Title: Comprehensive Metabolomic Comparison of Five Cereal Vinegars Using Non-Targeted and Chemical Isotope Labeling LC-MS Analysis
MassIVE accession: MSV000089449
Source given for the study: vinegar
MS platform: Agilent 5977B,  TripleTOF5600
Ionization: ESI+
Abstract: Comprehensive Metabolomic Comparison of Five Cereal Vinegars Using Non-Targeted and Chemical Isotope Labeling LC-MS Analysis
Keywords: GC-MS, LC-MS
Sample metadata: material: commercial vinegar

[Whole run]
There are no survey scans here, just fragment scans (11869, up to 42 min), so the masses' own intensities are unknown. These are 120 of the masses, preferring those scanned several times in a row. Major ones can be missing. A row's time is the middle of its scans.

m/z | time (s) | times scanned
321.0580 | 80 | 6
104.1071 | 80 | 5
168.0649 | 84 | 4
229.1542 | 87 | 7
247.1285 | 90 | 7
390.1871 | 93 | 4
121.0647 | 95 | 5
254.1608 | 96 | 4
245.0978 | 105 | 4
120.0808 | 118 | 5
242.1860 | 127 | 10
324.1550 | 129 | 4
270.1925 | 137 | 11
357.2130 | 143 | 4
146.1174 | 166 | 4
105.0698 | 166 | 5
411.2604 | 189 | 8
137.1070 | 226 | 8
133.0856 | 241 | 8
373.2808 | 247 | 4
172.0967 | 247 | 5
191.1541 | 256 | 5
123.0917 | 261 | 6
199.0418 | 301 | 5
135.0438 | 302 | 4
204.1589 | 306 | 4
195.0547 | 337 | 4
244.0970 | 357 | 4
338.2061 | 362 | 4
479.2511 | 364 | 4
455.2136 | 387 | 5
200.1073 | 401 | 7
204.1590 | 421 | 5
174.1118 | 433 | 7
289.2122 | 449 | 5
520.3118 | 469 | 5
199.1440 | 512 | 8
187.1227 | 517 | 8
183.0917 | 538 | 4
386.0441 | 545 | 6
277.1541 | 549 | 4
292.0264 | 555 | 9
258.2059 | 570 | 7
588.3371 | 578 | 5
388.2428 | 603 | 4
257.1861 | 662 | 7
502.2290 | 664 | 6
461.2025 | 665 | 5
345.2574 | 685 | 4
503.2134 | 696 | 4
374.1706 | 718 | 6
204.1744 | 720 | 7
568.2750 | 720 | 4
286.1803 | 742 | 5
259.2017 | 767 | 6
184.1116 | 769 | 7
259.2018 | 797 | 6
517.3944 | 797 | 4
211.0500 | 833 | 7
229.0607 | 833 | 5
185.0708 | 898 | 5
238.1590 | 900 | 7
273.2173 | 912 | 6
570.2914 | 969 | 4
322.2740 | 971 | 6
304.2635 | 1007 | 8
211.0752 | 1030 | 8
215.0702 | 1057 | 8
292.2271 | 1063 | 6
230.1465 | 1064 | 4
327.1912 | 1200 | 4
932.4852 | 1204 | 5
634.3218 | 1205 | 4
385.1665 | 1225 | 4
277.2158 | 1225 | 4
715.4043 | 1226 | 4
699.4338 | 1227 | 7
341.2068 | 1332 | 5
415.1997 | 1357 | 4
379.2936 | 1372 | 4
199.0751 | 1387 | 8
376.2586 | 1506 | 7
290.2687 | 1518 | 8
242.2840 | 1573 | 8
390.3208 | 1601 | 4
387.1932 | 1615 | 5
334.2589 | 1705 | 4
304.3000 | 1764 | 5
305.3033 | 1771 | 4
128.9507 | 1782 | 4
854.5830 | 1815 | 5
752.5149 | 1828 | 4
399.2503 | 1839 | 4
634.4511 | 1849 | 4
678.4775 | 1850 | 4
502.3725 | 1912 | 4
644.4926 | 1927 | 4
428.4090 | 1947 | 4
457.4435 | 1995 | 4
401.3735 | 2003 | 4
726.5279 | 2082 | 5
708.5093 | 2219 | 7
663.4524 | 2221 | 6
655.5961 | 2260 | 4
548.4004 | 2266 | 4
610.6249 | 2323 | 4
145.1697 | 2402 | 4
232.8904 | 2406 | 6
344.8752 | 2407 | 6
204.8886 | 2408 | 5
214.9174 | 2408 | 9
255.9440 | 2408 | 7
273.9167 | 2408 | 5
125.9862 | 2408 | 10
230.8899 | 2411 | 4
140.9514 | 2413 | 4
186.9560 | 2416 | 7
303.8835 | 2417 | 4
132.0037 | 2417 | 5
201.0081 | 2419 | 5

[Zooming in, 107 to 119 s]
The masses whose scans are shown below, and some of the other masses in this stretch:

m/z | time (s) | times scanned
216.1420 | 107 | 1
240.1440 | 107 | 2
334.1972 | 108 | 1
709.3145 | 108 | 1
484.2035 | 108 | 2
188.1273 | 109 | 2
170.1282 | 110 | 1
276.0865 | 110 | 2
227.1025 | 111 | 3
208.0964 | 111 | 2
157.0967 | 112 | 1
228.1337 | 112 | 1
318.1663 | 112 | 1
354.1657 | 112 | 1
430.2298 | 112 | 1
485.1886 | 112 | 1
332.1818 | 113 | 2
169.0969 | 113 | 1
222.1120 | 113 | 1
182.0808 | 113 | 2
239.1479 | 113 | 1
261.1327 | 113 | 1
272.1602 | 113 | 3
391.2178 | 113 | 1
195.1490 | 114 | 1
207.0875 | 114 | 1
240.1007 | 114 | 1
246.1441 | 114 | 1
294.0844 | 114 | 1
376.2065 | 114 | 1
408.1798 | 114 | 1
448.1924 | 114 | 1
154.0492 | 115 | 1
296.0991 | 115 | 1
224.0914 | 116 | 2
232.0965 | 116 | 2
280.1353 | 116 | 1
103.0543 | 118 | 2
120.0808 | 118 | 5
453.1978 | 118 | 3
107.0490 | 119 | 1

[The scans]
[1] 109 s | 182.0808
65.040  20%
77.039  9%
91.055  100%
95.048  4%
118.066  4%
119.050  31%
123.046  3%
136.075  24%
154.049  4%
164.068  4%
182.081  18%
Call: Neutral formula C9H11NO3 ([M+H]+); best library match Tyrosine, SMILES NC(Cc1ccc(O)cc1)C(=O)O. Class: Organic acids and derivatives > Carboxylic acids and derivatives.
Peaks:
  182.081 = C9H12NO3+ (precursor)
  136.075 = C8H10NO+ tyrosine immonium
  119.050 = C8H7O+ (CH5NO2 lost)
  118.066 = C8H8N+ (CH2O2 + H2O lost)
  95.048 = C6H7O+ (C3H5NO2 lost)
  91.055 = C7H7+ benzyl/tropylium
  77.039 = C6H5+ phenyl

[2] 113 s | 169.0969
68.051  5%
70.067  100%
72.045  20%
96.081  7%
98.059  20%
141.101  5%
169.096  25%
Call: By mass alone: 96.081 C6H10N+, 72.045 C3H6NO+.

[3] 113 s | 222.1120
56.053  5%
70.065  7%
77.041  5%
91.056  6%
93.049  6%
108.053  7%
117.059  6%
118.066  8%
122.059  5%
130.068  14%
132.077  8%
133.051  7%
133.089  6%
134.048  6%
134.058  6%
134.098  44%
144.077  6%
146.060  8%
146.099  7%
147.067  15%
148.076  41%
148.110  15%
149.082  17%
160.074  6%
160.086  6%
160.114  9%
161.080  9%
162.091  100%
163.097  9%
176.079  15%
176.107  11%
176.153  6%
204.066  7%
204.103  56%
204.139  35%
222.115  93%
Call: Ion C12H16NO3+, likely [M+H]+ of C12H15NO3; structure open. Estimated probability 0.83.
Peaks:
  222.115 = C12H16NO3+ (precursor)
  204.103 = C12H14NO2+ (H2O lost)
  176.107 = C11H14NO+ (CH2O2 lost)
  162.091 = C10H12NO+ (C2H4O2 lost)
  148.076 = C9H10NO+ (C3H6O2 lost)
  146.060 = C9H8NO+ (C3H8O2 lost)
  122.059 = C7H8NO+
  118.066 = C8H8N+
  70.065 = C4H8N+

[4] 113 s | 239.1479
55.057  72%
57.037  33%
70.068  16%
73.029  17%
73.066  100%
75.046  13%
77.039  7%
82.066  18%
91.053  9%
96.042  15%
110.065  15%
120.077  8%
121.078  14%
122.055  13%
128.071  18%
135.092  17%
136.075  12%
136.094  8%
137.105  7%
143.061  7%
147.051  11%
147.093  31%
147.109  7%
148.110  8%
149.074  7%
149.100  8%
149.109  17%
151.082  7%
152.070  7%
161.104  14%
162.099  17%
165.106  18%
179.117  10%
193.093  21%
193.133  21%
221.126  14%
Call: By mass alone: 82.066 C5H8N+, 77.039 C6H5+.

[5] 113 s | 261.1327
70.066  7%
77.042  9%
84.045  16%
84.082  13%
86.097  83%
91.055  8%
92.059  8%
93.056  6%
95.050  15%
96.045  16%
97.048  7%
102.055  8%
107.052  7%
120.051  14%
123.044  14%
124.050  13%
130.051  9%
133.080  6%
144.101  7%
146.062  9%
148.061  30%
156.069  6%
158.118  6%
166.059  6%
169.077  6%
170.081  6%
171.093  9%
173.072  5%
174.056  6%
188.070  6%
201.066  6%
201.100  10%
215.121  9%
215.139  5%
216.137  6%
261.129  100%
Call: By mass alone: 102.055 C4H8NO2+, 96.045 C5H6NO+, 95.050 C6H7O+, 91.055 C7H7+, 86.097 C5H12N+, 84.045 C4H6NO+, 70.066 C4H8N+. Possible markers: 86.097 (leucine or isoleucine immonium), 84.045 (glutamate or glutamine fragment).

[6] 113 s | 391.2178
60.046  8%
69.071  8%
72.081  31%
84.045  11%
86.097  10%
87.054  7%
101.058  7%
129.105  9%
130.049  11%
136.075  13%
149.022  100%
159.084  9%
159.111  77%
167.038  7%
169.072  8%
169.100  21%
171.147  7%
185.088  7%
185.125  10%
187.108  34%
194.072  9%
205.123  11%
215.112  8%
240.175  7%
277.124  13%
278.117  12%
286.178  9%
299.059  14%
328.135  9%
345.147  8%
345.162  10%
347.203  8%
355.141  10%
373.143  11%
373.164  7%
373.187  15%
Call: Best ion formula, uncertain: C16H31N4O7+. Estimated probability 0.57.
Possible structures for C16H30N4O7 [M+H]+ (probability):
  CC(C)C(NC(=O)C(N)CO)C(=O)NC(C(=O)NC(CO)C(=O)O)C(C)C (in silico), p=8%
  CCCC(NC(=O)C(N)CO)C(=O)NC(C(=O)NC(CO)C(=O)O)C(C)C (in silico), p=3%
  none of these, p=89%
Peaks:
  205.123 = C13H17O2+
  194.072 = C12H8N3+
  187.108 = C8H15N2O3+
  169.100 = C13H13+
  169.072 = C6H9N4O2+
  87.054 = C3H7N2O+
  86.097 = C5H12N+
  84.045 = C4H6NO+
  72.081 = C4H10N+
  69.071 = C5H9+

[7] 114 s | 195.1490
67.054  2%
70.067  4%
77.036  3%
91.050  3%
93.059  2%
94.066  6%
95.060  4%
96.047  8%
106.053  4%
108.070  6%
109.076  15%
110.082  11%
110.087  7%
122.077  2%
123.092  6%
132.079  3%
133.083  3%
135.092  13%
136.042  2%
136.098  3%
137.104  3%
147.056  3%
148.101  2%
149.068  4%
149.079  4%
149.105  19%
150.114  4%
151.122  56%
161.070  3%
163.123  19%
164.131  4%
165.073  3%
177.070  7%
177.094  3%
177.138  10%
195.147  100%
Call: Neutral losses: H2O to 177.138, CH4O to 163.123. By mass alone: 123.092 C7H11N2+, 109.076 C6H9N2+, 95.060 C5H7N2+, 94.066 C6H8N+.

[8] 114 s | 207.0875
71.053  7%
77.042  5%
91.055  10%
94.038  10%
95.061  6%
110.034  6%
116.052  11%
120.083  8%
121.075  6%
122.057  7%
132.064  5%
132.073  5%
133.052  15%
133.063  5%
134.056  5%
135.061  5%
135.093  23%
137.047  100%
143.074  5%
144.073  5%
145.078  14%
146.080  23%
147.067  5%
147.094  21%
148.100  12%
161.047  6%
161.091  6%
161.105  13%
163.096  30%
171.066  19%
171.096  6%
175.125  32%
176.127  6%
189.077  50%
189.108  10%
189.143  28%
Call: Best ion formula, uncertain: C9H11N4O2+. Estimated probability 0.57.
Possible structures for C9H10N4O2 [M+H]+ (probability):
  9-[(1R,2S)-2-(hydroxymethyl)cyclopropyl]-1H-purin-6-one, O=c1[nH]cnc2c1ncn2C1CC1CO, p=13%
  none of these, p=87%
Peaks:
  189.077 = C9H9N4O+ (H2O lost)
  171.066 = C9H7N4+ (2 H2O lost)
  161.047 = C7H5N4O+ (C2H6O lost)
  147.067 = C7H7N4+ (C2H4O2 lost)
  137.047 = C5H5N4O+ (C4H6O lost)
  135.093 = C8H11N2+ (CN2O2 lost)
  121.075 = C7H9N2+ (C2H2N2O2 lost)
  110.034 = C4H4N3O+ (C5H7NO lost)
  95.061 = C5H7N2+
  91.055 = C7H7+

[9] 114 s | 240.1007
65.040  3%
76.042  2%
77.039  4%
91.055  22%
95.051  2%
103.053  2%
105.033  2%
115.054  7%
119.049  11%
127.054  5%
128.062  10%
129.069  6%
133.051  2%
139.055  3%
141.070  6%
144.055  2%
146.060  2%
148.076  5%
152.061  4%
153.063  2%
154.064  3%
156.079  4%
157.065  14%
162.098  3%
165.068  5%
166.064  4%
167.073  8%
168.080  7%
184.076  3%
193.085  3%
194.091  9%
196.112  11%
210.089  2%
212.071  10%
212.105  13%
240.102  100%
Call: Best ion formula, uncertain: C15H14NO2+. The call may need more than this one scan. Estimated probability 0.56.
Peaks:
  240.102 = C15H14NO2+ (precursor)
  212.071 = C13H10NO2+ (C2H4 lost)
  196.112 = C14H14N+ (CO2 lost)
  184.076 = C12H10NO+ (C3H4O lost)
  168.080 = C12H10N+ (C3H4O2 lost)
  166.064 = C12H8N+ (C3H6O2 lost)
  157.065 = C11H9O+ (C4H5NO lost)
  148.076 = C9H10NO+ (C6H4O lost)
  146.060 = C9H8NO+ (C6H6O lost)
  141.070 = C11H9+ (C4H5NO2 lost)
  139.055 = C11H7+
  129.069 = C10H9+
  127.054 = C10H7+
  119.049 = C8H7O+
  115.054 = C9H7+
  105.033 = C7H5O+
  91.055 = C7H7+
  77.039 = C6H5+

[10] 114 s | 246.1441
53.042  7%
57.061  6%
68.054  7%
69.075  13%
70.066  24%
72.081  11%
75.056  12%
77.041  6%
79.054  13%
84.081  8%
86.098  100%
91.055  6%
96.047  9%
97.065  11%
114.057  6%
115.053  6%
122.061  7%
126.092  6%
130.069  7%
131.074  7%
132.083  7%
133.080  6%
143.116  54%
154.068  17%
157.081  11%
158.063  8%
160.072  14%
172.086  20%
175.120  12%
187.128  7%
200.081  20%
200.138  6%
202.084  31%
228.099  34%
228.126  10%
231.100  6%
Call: Ion C10H20N3O4+, likely [M+H]+ of C10H19N3O4; structure open.

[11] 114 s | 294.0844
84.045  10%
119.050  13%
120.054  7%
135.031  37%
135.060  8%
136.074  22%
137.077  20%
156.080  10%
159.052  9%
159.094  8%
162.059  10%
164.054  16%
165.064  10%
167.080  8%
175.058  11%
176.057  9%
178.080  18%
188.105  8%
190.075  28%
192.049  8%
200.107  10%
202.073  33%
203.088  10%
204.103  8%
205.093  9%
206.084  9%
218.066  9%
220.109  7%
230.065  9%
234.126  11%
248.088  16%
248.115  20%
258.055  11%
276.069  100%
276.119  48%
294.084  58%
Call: By mass alone: 84.045 C4H6NO+.

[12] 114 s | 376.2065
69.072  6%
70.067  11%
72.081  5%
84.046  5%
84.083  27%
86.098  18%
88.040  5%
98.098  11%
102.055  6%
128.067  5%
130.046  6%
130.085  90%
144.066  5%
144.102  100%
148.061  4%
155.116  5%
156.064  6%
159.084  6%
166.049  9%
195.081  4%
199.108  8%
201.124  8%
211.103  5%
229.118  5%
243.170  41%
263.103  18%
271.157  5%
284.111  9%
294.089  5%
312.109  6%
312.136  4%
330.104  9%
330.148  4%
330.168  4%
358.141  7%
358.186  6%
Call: By mass alone: 144.066 C6H10NO3+, 102.055 C4H8NO2+, 86.098 C5H12N+. Possible markers: 86.098 (leucine or isoleucine immonium). Ranked ion formulas (unconfirmed): C16H30N3O7+ 0.14.

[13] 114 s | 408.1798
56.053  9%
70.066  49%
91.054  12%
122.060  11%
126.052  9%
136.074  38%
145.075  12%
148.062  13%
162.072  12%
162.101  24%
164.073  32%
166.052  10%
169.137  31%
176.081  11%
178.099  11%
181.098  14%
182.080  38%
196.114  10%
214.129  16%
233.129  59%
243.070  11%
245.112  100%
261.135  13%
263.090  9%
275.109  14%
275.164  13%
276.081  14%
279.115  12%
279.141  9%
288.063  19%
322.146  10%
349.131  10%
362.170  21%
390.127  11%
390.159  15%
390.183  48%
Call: By mass alone: 91.054 C7H7+, 70.066 C4H8N+. Possible markers: 70.066 (proline immonium).

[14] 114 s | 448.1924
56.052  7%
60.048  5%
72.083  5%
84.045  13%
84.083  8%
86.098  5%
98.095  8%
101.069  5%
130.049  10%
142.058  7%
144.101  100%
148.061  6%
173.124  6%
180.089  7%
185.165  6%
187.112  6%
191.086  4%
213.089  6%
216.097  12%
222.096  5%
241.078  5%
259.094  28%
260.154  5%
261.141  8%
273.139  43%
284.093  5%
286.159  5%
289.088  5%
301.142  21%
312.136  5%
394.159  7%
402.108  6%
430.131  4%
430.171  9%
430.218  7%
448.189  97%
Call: By mass alone: 86.098 C5H12N+, 84.045 C4H6NO+.

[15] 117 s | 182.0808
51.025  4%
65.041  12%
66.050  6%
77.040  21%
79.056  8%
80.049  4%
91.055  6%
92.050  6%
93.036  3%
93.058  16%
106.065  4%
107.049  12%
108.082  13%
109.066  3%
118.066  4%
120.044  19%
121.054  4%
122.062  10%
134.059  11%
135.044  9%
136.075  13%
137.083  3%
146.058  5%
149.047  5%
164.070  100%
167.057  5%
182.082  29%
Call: The ion is C9H12NO3+. Estimated probability 1.00.
Peaks:
  182.082 = C9H12NO3+ (precursor)
  164.070 = C9H10NO2+ (H2O lost)
  136.075 = C8H10NO+ (CH2O2 lost)
  135.044 = C8H7O2+ (CH5NO lost)
  134.059 = C8H8NO+ (CH4O2 lost)
  120.044 = C7H6NO+ (C2H6O2 lost)
  108.082 = C7H10N+ (C2H2O3 lost)
  107.049 = C7H7O+ (C2H5NO2 lost)
  106.065 = C7H8N+ (C2H4O3 lost)
  92.050 = C6H6N+ (C3H6O3 lost)
  91.055 = C7H7+ (C2H5NO3 lost)
  80.049 = C5H6N+
  77.040 = C6H5+

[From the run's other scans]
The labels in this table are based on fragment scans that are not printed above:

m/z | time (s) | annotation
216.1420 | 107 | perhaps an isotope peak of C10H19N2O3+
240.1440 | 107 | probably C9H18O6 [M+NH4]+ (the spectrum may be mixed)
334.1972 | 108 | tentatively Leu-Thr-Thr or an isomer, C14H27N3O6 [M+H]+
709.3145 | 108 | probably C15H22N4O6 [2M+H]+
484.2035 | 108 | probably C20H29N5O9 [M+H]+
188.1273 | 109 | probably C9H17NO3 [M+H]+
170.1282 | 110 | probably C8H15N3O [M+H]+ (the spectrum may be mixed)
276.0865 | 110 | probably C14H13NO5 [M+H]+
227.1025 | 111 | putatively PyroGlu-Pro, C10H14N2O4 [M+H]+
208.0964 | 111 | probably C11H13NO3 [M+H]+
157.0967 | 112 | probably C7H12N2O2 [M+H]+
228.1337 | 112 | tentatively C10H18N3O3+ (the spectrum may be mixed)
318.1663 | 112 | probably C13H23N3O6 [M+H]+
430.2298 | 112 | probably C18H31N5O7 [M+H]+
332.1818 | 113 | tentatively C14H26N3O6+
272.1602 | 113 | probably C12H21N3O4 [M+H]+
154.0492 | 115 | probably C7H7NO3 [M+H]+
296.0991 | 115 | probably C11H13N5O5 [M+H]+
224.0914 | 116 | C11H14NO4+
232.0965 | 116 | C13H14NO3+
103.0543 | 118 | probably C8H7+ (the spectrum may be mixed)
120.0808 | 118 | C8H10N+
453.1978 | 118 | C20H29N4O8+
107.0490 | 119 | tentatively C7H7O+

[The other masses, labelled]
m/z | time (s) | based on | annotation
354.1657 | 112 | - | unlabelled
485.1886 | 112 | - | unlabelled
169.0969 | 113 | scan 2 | unlabelled
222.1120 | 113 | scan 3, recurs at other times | probably C12H15NO3 [M+H]+ (perhaps background, or a peak's tail)
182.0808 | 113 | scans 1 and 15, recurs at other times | putatively Tyrosine, C9H11NO3 [M+H]+ (perhaps background, or a peak's tail)
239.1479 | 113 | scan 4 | unlabelled
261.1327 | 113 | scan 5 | unlabelled
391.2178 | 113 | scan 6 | tentatively C16H31N4O7+
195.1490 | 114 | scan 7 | unlabelled
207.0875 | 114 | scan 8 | tentatively C9H11N4O2+
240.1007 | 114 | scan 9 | tentatively C15H14NO2+
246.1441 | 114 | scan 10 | probably C10H19N3O4 [M+H]+
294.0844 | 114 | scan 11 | unlabelled
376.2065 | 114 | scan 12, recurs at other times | unlabelled (perhaps background, or a peak's tail)
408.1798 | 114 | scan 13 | unlabelled
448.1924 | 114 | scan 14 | unlabelled
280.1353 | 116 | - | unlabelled